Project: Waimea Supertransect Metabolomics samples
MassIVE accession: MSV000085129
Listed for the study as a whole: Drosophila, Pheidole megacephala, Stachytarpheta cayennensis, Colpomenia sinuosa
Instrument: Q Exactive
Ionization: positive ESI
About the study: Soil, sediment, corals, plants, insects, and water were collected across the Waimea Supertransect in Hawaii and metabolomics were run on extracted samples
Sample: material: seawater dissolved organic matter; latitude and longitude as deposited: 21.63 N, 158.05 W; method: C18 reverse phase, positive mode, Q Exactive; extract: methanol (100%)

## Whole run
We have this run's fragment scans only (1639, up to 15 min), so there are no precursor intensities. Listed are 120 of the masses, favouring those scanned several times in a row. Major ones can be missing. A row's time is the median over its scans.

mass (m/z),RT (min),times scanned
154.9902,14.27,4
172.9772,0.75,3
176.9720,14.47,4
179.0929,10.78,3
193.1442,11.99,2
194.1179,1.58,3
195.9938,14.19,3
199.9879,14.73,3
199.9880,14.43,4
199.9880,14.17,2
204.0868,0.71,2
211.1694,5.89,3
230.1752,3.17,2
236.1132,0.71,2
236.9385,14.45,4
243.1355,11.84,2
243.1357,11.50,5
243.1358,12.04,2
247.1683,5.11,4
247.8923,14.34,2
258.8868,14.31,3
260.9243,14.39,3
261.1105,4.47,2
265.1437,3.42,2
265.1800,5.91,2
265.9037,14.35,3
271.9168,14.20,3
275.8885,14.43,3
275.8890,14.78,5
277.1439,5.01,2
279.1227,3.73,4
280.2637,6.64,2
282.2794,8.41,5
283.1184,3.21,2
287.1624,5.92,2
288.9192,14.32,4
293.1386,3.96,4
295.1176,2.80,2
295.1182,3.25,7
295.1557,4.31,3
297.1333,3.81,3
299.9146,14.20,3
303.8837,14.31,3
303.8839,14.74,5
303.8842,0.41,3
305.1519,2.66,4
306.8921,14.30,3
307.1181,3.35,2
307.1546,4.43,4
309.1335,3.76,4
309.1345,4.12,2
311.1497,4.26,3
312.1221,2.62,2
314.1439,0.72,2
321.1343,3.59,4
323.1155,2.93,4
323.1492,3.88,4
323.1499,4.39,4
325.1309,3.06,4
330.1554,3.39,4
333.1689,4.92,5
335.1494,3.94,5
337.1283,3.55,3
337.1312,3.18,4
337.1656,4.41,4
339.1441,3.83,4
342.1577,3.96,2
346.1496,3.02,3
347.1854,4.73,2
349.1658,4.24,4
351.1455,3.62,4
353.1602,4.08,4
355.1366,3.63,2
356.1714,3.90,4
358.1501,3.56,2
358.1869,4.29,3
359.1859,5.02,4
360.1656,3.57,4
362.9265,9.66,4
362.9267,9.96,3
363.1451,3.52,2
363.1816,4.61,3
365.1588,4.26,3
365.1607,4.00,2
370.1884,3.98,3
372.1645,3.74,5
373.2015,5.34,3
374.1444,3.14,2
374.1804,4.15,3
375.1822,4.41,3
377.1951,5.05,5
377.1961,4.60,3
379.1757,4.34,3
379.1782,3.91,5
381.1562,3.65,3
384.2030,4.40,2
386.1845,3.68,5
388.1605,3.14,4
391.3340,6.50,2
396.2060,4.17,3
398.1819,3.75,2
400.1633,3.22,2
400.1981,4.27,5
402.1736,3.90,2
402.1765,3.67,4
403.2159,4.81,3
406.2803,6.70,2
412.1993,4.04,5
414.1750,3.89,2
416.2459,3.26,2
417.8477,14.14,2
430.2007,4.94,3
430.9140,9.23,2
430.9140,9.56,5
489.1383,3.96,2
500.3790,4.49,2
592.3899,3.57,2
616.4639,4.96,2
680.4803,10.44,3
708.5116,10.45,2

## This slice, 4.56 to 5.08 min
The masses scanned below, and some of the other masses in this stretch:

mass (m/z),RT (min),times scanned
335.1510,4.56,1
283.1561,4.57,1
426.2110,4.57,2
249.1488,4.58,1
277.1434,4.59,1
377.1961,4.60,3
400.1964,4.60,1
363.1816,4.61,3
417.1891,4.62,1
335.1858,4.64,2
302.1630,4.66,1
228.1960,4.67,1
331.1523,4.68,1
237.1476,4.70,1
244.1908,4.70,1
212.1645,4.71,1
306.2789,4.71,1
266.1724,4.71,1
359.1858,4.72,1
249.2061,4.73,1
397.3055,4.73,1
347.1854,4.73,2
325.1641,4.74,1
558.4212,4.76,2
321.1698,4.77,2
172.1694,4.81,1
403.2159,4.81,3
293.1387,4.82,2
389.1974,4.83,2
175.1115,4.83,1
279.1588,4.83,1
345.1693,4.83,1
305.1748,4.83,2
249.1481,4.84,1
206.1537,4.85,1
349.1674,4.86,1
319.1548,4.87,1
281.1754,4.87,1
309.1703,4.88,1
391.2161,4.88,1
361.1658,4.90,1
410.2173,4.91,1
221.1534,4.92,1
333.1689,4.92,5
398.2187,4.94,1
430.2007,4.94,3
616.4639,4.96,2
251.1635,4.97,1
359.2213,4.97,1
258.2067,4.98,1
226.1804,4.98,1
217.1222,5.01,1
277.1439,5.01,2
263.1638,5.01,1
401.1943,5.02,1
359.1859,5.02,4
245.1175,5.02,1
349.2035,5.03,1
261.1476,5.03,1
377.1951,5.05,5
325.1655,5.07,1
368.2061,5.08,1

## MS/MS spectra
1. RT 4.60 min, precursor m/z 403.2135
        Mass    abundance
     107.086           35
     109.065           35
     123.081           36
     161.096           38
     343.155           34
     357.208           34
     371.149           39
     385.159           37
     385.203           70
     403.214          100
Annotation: Tentative composition C23H31O6+. This scan alone may not settle the call.
Assigned peaks: 107.086 C8H11+ | 109.065 C7H9O+ | 123.081 C8H11O+ | 161.096 C11H13O+ | 343.155 C20H23O5+ (C3H8O lost) | 357.208 C22H29O4+ (CH2O2 lost) | 385.203 C23H29O5+ (H2O lost) | 403.214 precursor

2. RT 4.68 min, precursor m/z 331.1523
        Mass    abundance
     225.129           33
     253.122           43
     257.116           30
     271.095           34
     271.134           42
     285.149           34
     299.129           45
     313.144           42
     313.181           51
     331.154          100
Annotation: Tentative composition C19H23O5+.
Assigned peaks: 225.129 C16H17O+ | 271.134 C17H19O3+ (C2H4O2 lost) | 285.149 C18H21O3+ (CH2O2 lost) | 299.129 C18H19O4+ (CH4O lost) | 313.144 C19H21O4+ (H2O lost) | 331.154 precursor

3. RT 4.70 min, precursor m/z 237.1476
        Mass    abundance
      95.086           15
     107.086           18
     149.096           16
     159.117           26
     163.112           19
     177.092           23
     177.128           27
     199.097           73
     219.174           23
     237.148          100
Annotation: Neutral losses: C2H4O2 to 177.128. Low-mass fragments fit 159.117 C12H15+, 107.086 C8H11+, 95.086 C7H11+.

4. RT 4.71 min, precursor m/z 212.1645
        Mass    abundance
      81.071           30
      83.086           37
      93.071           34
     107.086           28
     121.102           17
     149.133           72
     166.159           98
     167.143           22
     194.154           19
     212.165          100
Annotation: Composition C12H22NO2+; not identified further.
Assigned peaks: 81.071 C6H9+ | 83.086 C6H11+ | 93.071 C7H9+ | 107.086 C8H11+ | 121.102 C9H13+ (C3H9NO2 lost) | 149.133 C11H17+ (CH5NO2 lost) | 166.159 C11H20N+ (CH2O2 lost) | 167.143 C11H19O+ (CH3NO lost) | 194.154 C12H20NO+ (H2O lost) | 212.165 precursor

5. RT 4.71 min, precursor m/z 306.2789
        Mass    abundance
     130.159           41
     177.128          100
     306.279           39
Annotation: Ion C20H36NO+, likely [M+H]+ of C20H35NO; structure open. Likely class: Benzene and substituted derivatives.
Assigned peaks: 130.159 C8H20N+ | 177.128 C12H17O+ | 306.279 precursor
Chance of each structure for C20H35NO [M+H]+: 2-tert-butyl-6-[(dibutylamino)methyl]-4-methylphenol, CCCCN(CCCC)Cc1cc(C)cc(C(C)(C)C)c1O 0.34 | 2-tert-butyl-4-[(dibutylamino)methyl]-6-methylphenol, CCCCN(CCCC)Cc1cc(C)c(O)c(C(C)(C)C)c1 0.04 | none of these 0.62

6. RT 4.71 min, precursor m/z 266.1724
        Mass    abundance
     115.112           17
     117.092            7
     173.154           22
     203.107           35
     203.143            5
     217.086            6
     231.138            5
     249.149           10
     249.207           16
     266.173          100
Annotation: Composition C13H25NNaO3+; not identified further. This ion alone may not settle the call.

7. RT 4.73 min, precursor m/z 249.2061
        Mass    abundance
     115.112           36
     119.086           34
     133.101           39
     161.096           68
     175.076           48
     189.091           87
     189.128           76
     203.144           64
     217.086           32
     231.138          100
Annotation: Tentative composition C13H29O4+. This scan alone may not settle the call. Much of the strong signal is not assigned to this ion.

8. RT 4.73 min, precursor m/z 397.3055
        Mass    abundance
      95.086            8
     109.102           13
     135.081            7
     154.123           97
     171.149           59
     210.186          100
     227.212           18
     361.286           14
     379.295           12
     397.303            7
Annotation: Ion C22H41N2O4+, likely [M+H]+ of C22H40N2O4; structure open.
Assigned peaks: 95.086 C7H11+ | 109.102 C8H13+ | 135.081 C9H11O+ | 154.123 C9H16NO+ | 171.149 C9H19N2O+ | 210.186 C13H24NO+ | 227.212 C13H27N2O+ | 361.286 C22H37N2O2+ (2 H2O lost) | 397.303 precursor

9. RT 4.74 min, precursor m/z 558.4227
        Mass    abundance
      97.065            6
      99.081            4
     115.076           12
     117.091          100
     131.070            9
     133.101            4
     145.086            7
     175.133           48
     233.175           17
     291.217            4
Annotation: [M+NH4]+ of C27H56O10; best candidate, uncertain: PPG (9), CC(O)COC(C)COC(C)COC(C)COC(C)COC(C)COC(C)COC(C)COC(C)CO. Likely class: Organooxygen compounds.
Assigned peaks: 97.065 C6H9O+ | 99.081 C6H11O+ | 115.076 C6H11O2+ | 117.091 C6H13O2+ | 131.070 C6H11O3+ | 133.101 C10H13+ | 145.086 C7H13O3+ | 175.133 C9H19O3+ | 233.175 C12H25O4+ | 291.217 C15H31O5+
Chance of each structure for C27H56O10 [M+NH4]+: PPG (9), CC(O)COC(C)COC(C)COC(C)COC(C)COC(C)COC(C)COC(C)COC(C)CO 0.53 | none of these 0.47

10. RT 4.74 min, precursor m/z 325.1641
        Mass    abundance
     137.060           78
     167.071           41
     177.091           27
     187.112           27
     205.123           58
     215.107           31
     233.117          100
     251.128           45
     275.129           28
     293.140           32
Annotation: Ion C17H25O6+, likely [M+H]+ of C17H24O6; structure open.
Assigned peaks: 137.060 C8H9O2+ | 167.071 C9H11O3+ | 177.091 C11H13O2+ | 187.112 C13H15O+ | 205.123 C13H17O2+ | 215.107 C14H15O2+ | 233.117 C14H17O3+ (C3H8O3 lost) | 251.128 C14H19O4+ (C3H6O2 lost) | 275.129 C16H19O4+ | 293.140 C16H21O5+ (CH4O lost)

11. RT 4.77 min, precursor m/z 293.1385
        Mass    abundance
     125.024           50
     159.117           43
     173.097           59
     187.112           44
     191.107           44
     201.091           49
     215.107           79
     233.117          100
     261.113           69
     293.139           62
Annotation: Composition C16H21O5+; not identified further.
Assigned peaks: 125.024 C6H5O3+ | 159.117 C12H15+ | 173.097 C12H13O+ | 187.112 C13H15O+ | 191.107 C12H15O2+ | 201.091 C13H13O2+ (C3H8O3 lost) | 215.107 C14H15O2+ (C2H6O3 lost) | 233.117 C14H17O3+ (C2H4O2 lost) | 261.113 C15H17O4+ (CH4O lost) | 293.139 precursor

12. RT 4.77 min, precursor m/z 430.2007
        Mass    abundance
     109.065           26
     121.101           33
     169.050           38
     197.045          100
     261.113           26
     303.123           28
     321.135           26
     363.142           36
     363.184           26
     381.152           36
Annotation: Likely calcium adduct ion: CaC15H38N2O7S+.

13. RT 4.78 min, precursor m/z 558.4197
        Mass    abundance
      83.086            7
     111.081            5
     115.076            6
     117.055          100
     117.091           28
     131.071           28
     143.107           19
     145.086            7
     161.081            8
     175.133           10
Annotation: Ion C27H60NO10+, likely [M+NH4]+ of C27H56O10; structure open. Likely class: Organooxygen compounds.
Assigned peaks: 83.086 C6H11+ | 111.081 C7H11O+ | 115.076 C6H11O2+ | 117.055 C5H9O3+ | 117.091 C6H13O2+ | 131.071 C6H11O3+ | 143.107 C8H15O2+ | 145.086 C7H13O3+ | 161.081 C7H13O4+ | 175.133 C9H19O3+
Chance of each structure for C27H56O10 [M+NH4]+: PPG (9), CC(O)COC(C)COC(C)COC(C)COC(C)COC(C)COC(C)COC(C)COC(C)CO 0.18 | none of these 0.82

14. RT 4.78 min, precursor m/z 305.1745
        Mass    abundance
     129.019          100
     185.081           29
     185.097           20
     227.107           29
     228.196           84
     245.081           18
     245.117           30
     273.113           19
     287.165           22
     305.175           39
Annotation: Composition C18H25O4+; not identified further.
Assigned peaks: 129.019 C5H5O4+ | 185.081 C9H13O4+ | 185.097 C13H13O+ | 227.107 C15H15O2+ | 245.117 C15H17O3+ (C3H8O lost) | 287.165 C18H23O3+ (H2O lost) | 305.175 precursor
Chance of each structure: C=C1C(=O)OC2C=C(C)C=CC3OC3(C)CC(OC(C)C)C12 as [M+H]+ 0.14 | C=C1C(=O)OC2C=C(C)C=CC3OC3(C)CC(OCCC)C12 as [M+H]+ 0.08 | C=C1C(=O)OC2C1CCC(C)C1(O)C(OCCC)CC(=O)C21C as [M+H-H2O]+ 0.04 | none of these 0.74

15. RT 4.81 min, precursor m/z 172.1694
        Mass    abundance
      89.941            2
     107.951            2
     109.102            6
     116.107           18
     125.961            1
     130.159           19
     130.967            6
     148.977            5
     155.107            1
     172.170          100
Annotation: Ion C10H22NO+, likely [M+H]+ of C10H21NO; structure open. Likely class: Carboxylic acids and derivatives.
Assigned peaks: 109.102 C8H13+ | 116.107 C6H14NO+ (C4H8 lost) | 130.159 C8H20N+ (C2H2O lost) | 172.170 precursor
Chance of each structure for C10H21NO [M+H]+: N,N-Dibutylacetamide, CCCCN(CCCC)C(C)=O 0.17 | none of these 0.83

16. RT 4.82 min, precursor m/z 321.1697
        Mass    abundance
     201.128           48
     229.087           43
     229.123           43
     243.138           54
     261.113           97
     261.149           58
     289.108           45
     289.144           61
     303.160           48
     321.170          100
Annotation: Composition C18H25O5+; not identified further.
Assigned peaks: 201.128 C14H17O+ | 229.123 C15H17O2+ (C3H8O3 lost) | 243.138 C16H19O2+ (C2H6O3 lost) | 261.113 C15H17O4+ (C3H8O lost) | 261.149 C16H21O3+ (C2H4O2 lost) | 289.144 C17H21O4+ (CH4O lost) | 303.160 C18H23O4+ (H2O lost) | 321.170 precursor

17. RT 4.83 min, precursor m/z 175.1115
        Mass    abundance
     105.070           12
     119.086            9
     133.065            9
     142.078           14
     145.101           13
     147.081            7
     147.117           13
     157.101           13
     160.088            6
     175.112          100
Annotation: Composition C12H15O+; not identified further.
Assigned peaks: 105.070 C8H9+ (C4H6O lost) | 119.086 C9H11+ (C3H4O lost) | 133.065 C9H9O+ (C3H6 lost) | 142.078 C11H10+• | 145.101 C11H13+ (CH2O lost) | 147.081 C10H11O+ (C2H4 lost) | 147.117 C11H15+ (CO lost) | 157.101 C12H13+ (H2O lost) | 160.088 C11H12O+• | 175.112 precursor

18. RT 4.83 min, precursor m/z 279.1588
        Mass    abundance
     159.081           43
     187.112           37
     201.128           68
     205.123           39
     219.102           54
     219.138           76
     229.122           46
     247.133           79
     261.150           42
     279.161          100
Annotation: Composition C16H23O4+; not identified further.
Assigned peaks: 159.081 C11H11O+ | 187.112 C13H15O+ (C3H8O3 lost) | 201.128 C14H17O+ (C2H6O3 lost) | 205.123 C13H17O2+ (C3H6O2 lost) | 219.102 C13H15O3+ (C3H8O lost) | 219.138 C14H19O2+ (C2H4O2 lost) | 229.122 C15H17O2+ | 247.133 C15H19O3+ (CH4O lost) | 261.150 C16H21O3+ (H2O lost) | 279.161 precursor

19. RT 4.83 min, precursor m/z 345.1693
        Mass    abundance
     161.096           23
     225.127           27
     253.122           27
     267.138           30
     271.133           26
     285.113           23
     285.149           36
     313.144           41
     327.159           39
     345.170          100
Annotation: Composition C20H25O5+; not identified further.
Assigned peaks: 161.096 C11H13O+ | 253.122 C17H17O2+ (C3H8O3 lost) | 267.138 C18H19O2+ (C2H6O3 lost) | 271.133 C17H19O3+ (C3H6O2 lost) | 285.113 C17H17O4+ (C3H8O lost) | 285.149 C18H21O3+ (C2H4O2 lost) | 313.144 C19H21O4+ (CH4O lost) | 327.159 C20H23O4+ (H2O lost) | 345.170 precursor

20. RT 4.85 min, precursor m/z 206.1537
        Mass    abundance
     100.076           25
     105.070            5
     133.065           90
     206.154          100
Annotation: Ion C13H20NO+, likely [M+H]+ of C13H19NO; structure open. Likely class: Benzene and substituted derivatives.
Assigned peaks: 100.076 C5H10NO+ | 105.070 C8H9+ | 133.065 C9H9O+ (C4H11N lost) | 206.154 precursor

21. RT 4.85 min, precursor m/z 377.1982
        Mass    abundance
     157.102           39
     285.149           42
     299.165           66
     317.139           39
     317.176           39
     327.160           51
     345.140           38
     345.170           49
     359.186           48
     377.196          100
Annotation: Composition C21H29O6+; not identified further. This scan alone may not settle the call.
Assigned peaks: 157.102 C12H13+ | 285.149 C18H21O3+ (C3H8O3 lost) | 299.165 C19H23O3+ (C2H6O3 lost) | 317.139 C18H21O5+ (C3H8O lost) | 317.176 C19H25O4+ (C2H4O2 lost) | 327.160 C20H23O4+ | 345.170 C20H25O5+ (CH4O lost) | 359.186 C21H27O5+ (H2O lost) | 377.196 precursor

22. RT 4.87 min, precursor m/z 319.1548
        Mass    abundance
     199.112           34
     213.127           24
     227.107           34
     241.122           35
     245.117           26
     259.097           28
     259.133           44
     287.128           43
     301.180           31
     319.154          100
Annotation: Composition C18H23O5+; not identified further.
Assigned peaks: 199.112 C14H15O+ | 227.107 C15H15O2+ (C3H8O3 lost) | 245.117 C15H17O3+ (C3H6O2 lost) | 259.097 C15H15O4+ (C3H8O lost) | 259.133 C16H19O3+ (C2H4O2 lost) | 287.128 C17H19O4+ (CH4O lost) | 319.154 precursor

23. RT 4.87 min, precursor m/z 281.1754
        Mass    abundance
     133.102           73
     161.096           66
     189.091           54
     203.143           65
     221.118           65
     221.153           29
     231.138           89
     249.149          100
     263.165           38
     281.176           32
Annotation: Composition C16H25O4+; not identified further.
Assigned peaks: 133.102 C10H13+ | 161.096 C11H13O+ | 203.143 C14H19O+ (C2H6O3 lost) | 221.118 C13H17O3+ (C3H8O lost) | 231.138 C15H19O2+ | 249.149 C15H21O3+ (CH4O lost) | 263.165 C16H23O3+ (H2O lost) | 281.176 precursor

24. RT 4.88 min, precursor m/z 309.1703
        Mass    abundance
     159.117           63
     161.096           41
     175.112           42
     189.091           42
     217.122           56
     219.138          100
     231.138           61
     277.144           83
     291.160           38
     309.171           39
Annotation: Composition C17H25O5+; not identified further.
Assigned peaks: 159.117 C12H15+ | 161.096 C11H13O+ | 175.112 C12H15O+ | 189.091 C12H13O2+ | 217.122 C14H17O2+ (C3H8O3 lost) | 219.138 C14H19O2+ (C3H6O3 lost) | 231.138 C15H19O2+ (C2H6O3 lost) | 277.144 C16H21O4+ (CH4O lost) | 291.160 C17H23O4+ (H2O lost) | 309.171 precursor

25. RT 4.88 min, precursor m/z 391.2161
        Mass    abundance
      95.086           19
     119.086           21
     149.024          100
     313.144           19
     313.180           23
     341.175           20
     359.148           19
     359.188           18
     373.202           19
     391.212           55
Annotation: Tentative composition C18H32NO8+. The selected precursor is its M+1 isotope peak.

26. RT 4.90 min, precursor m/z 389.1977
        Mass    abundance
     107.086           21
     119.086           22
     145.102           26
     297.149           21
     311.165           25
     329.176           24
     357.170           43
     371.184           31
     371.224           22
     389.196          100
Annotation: [M+H]+ of C22H28O6; best candidate, uncertain: Quassin, COC1=CC(C)C2CC3OC(=O)CC4C(C)=C(OC)C(=O)C(C2(C)C1=O)C34C. This scan alone may not settle the call.
Assigned peaks: 107.086 C8H11+ | 119.086 C9H11+ | 145.102 C11H13+ | 297.149 C19H21O3+ (C3H8O3 lost) | 311.165 C20H23O3+ (C2H6O3 lost) | 329.176 C20H25O4+ (C2H4O2 lost) | 357.170 C21H25O5+ (CH4O lost) | 389.196 precursor
Chance of each structure for C22H28O6 [M+H]+: Quassin, COC1=CC(C)C2CC3OC(=O)CC4C(C)=C(OC)C(=O)C(C2(C)C1=O)C34C 0.60 | COC1=CC(C)C2CC3OC(=O)C=C4C(C)C5OCOC5C(C43C)C2(C)C1=O 0.08 | none of these 0.32

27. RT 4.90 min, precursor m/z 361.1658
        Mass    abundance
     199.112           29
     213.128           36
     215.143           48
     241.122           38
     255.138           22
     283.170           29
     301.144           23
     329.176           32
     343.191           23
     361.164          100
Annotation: Tentative formulas, best first: C20H25O6+, score 0.85. If right, neutral C20H24O6, [M+H]+. If C20H25O6+: peaks explained: 301.144 C18H21O4+, 283.170 C19H23O2+, 255.138 C17H19O2+, 241.122 C16H17O2+, 215.143 C15H19O+, 213.128 C15H17O+, 199.112 C14H15O+.

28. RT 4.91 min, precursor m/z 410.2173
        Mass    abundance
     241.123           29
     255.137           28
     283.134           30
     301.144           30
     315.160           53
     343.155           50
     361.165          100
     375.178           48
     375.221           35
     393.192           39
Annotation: Ion C21H32NO7+, likely [M+NH4]+ of C21H28O7; structure open.
Assigned peaks: 283.134 C18H19O3+ | 301.144 C18H21O4+ | 315.160 C19H23O4+ | 343.155 C20H23O5+ | 361.165 C20H25O6+ | 393.192 C21H29O7+ (NH3 lost)

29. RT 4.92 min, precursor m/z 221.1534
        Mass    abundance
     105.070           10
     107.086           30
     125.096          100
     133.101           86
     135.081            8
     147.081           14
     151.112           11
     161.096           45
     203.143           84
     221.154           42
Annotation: Composition C14H21O2+; not identified further.
Assigned peaks: 105.070 C8H9+ | 107.086 C8H11+ | 125.096 C8H13O+ (C6H8O lost) | 133.101 C10H13+ (C4H8O2 lost) | 135.081 C9H11O+ (C5H10O lost) | 147.081 C10H11O+ (C4H10O lost) | 151.112 C10H15O+ (C4H6O lost) | 161.096 C11H13O+ (C3H8O lost) | 203.143 C14H19O+ (H2O lost) | 221.154 precursor

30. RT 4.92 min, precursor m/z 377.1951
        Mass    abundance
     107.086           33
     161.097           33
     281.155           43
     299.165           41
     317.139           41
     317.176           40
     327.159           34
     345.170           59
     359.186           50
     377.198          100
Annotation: Composition C21H29O6+; not identified further. This scan alone may not settle the call.
Assigned peaks: 107.086 C8H11+ | 161.097 C11H13O+ | 281.155 C19H21O2+ | 299.165 C19H23O3+ (C2H6O3 lost) | 317.139 C18H21O5+ (C3H8O lost) | 317.176 C19H25O4+ (C2H4O2 lost) | 327.159 C20H23O4+ | 345.170 C20H25O5+ (CH4O lost) | 359.186 C21H27O5+ (H2O lost) | 377.198 precursor

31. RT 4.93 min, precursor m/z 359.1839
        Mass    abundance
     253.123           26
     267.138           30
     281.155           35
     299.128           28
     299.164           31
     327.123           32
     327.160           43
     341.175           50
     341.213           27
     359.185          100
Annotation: Composition C21H27O5+; not identified further.
Assigned peaks: 253.123 C17H17O2+ | 267.138 C18H19O2+ (C3H8O3 lost) | 281.155 C19H21O2+ (C2H6O3 lost) | 299.128 C18H19O4+ (C3H8O lost) | 299.164 C19H23O3+ (C2H4O2 lost) | 327.160 C20H23O4+ (CH4O lost) | 341.175 C21H25O4+ (H2O lost) | 359.185 precursor

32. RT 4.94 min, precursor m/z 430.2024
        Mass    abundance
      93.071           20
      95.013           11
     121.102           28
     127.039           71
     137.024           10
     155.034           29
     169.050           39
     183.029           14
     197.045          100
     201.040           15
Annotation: Low-mass fragments fit 121.102 C9H13+, 95.013 C5H3O2+, 93.071 C7H9+.

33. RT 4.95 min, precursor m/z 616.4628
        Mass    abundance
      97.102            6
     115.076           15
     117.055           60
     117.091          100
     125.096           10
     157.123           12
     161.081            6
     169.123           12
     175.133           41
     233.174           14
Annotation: Likely PPG (10), CC(O)COC(C)COC(C)COC(C)COC(C)COC(C)COC(C)COC(C)COC(C)COC(C)CO or a close isomer (C30H62O11, [M+NH4]+). Likely class: Organooxygen compounds.
Assigned peaks: 97.102 C7H13+ | 115.076 C6H11O2+ | 117.055 C5H9O3+ | 117.091 C6H13O2+ | 125.096 C8H13O+ | 157.123 C9H17O2+ | 161.081 C7H13O4+ | 169.123 C10H17O2+ | 175.133 C9H19O3+
Chance of each structure for C30H62O11 [M+NH4]+: PPG (10), CC(O)COC(C)COC(C)COC(C)COC(C)COC(C)COC(C)COC(C)COC(C)COC(C)CO 0.39 | CC(O)COC(C)COC(C)COC(C)COC(C)COCC(C)OCC(C)OCC(C)OCC(C)OCC(C)O 0.10 | none of these 0.51

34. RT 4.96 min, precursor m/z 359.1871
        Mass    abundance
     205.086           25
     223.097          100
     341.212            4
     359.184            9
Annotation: Composition C21H27O5+; not identified further. This scan alone may not settle the call.
Assigned peaks: 205.086 C12H13O3+ | 223.097 C12H15O4+ | 359.184 precursor

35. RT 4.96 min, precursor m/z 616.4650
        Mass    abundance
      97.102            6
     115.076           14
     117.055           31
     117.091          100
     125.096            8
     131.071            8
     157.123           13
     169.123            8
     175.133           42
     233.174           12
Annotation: Likely PPG (10), CC(O)COC(C)COC(C)COC(C)COC(C)COC(C)COC(C)COC(C)COC(C)COC(C)CO or a close isomer (C30H62O11, [M+NH4]+). Likely class: Organooxygen compounds.
Assigned peaks: 97.102 C7H13+ | 115.076 C6H11O2+ | 117.055 C5H9O3+ | 117.091 C6H13O2+ | 125.096 C8H13O+ | 131.071 C6H11O3+ | 157.123 C9H17O2+ | 169.123 C10H17O2+ | 175.133 C9H19O3+
Chance of each structure for C30H62O11 [M+NH4]+: PPG (10), CC(O)COC(C)COC(C)COC(C)COC(C)COC(C)COC(C)COC(C)COC(C)COC(C)CO 0.36 | CC(O)COC(C)COC(C)COC(C)COC(C)COCC(C)OCC(C)OCC(C)OCC(C)OCC(C)O 0.05 | none of these 0.59

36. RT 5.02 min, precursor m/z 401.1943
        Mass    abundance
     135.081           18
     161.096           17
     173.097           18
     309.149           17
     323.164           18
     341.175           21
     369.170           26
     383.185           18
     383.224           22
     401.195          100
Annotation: Tentative composition C21H30NaO6+.
Assigned peaks: 135.081 C9H11O+ | 161.096 C11H13O+ | 173.097 C12H13O+ | 309.149 C20H21O3+ | 369.170 C20H26NaO5+ (CH4O lost) | 383.185 C21H28NaO5+ (H2O lost) | 401.195 precursor

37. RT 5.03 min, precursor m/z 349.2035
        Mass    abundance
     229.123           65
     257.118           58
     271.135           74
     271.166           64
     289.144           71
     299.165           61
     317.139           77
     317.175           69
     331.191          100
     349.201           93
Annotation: Ion C20H29O5+, likely [M+H]+ of C20H28O5; structure open.
Assigned peaks: 229.123 C15H17O2+ | 271.135 C17H19O3+ | 289.144 C17H21O4+ (C3H8O lost) | 299.165 C19H23O3+ | 317.175 C19H25O4+ (CH4O lost) | 331.191 C20H27O4+ (H2O lost) | 349.201 precursor

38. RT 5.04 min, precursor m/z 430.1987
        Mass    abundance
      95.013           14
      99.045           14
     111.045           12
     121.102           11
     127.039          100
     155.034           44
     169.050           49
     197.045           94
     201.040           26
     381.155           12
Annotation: Tentative formulas, best first: C20H33NO7P+, score 0.31. Low-mass fragments fit 121.102 C9H13+, 111.045 C6H7O2+, 99.045 C5H7O2+, 95.013 C5H3O2+.

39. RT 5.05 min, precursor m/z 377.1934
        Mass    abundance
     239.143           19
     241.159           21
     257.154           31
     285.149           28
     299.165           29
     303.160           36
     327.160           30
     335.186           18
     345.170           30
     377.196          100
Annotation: Tentative formulas, best first: C19H30NaO6+, score 0.53. If right, neutral C19H30O6, [M+Na]+. If C19H30NaO6+: assigned ions: 345.170 C18H26NaO5+, 303.160 C18H23O4+, 299.165 C19H23O3+, 285.149 C18H21O3+, 257.154 C17H21O2+, 241.159 C17H21O+, 239.143 C17H19O+.

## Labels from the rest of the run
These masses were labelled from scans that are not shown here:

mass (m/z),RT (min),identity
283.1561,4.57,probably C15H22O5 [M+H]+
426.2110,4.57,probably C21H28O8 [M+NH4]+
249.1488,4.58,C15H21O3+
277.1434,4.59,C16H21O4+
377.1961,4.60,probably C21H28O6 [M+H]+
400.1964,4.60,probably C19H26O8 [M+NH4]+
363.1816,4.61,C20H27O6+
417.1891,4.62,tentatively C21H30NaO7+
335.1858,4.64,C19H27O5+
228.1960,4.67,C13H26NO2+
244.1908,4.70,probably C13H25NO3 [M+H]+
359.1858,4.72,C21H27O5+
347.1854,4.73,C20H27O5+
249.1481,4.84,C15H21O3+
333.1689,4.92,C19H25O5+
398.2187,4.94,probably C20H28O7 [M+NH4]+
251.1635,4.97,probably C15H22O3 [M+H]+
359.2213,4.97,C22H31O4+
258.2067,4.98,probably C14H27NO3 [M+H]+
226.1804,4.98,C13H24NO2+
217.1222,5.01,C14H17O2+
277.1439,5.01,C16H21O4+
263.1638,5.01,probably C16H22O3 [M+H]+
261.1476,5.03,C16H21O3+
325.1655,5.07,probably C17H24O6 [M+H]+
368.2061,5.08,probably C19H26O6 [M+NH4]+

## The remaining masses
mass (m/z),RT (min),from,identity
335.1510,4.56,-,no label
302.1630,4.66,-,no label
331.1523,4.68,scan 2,tentatively C19H23O5+
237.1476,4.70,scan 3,no label
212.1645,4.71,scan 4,C12H22NO2+
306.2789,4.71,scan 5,probably C20H35NO [M+H]+
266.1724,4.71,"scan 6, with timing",probably [M+Na]+ of the molecule that gives 244.1908 (C13H25NO3)
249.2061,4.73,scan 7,tentatively C13H29O4+ (the spectrum may be mixed)
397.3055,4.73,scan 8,probably C22H40N2O4 [M+H]+
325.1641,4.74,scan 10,probably C17H24O6 [M+H]+
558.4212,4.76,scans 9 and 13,"tentatively PPG (9), C27H56O10 [M+NH4]+, usually a lab contaminant"
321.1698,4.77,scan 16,C18H25O5+
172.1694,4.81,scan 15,probably C10H21NO [M+H]+
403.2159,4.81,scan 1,tentatively C23H31O6+
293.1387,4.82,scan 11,C16H21O5+
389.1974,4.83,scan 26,"tentatively Quassin, C22H28O6 [M+H]+"
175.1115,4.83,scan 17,C12H15O+
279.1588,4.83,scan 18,C16H23O4+
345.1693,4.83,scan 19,C20H25O5+
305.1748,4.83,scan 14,C18H25O4+
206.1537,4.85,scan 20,probably C13H19NO [M+H]+
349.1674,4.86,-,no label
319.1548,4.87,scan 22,C18H23O5+
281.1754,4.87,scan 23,C16H25O4+
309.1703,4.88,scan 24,C17H25O5+
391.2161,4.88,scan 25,perhaps an isotope peak of C18H32NO8+
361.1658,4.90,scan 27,no label
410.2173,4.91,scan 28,probably C21H28O7 [M+NH4]+
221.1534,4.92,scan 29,C14H21O2+
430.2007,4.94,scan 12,probably a calcium adduct ion
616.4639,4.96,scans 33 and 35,"likely PPG (10) or an isomer, C30H62O11 [M+NH4]+, usually a lab contaminant"
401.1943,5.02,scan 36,tentatively C21H30NaO6+
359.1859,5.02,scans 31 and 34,C21H27O5+
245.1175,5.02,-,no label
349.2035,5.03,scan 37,probably C20H28O5 [M+H]+
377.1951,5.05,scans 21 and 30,probably C21H29O6+

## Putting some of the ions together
- At 4.70 min, 2 masses probably come from one molecule, C13H25NO3: 244.1908 [M+H]+ and 266.1724 [M+Na]+.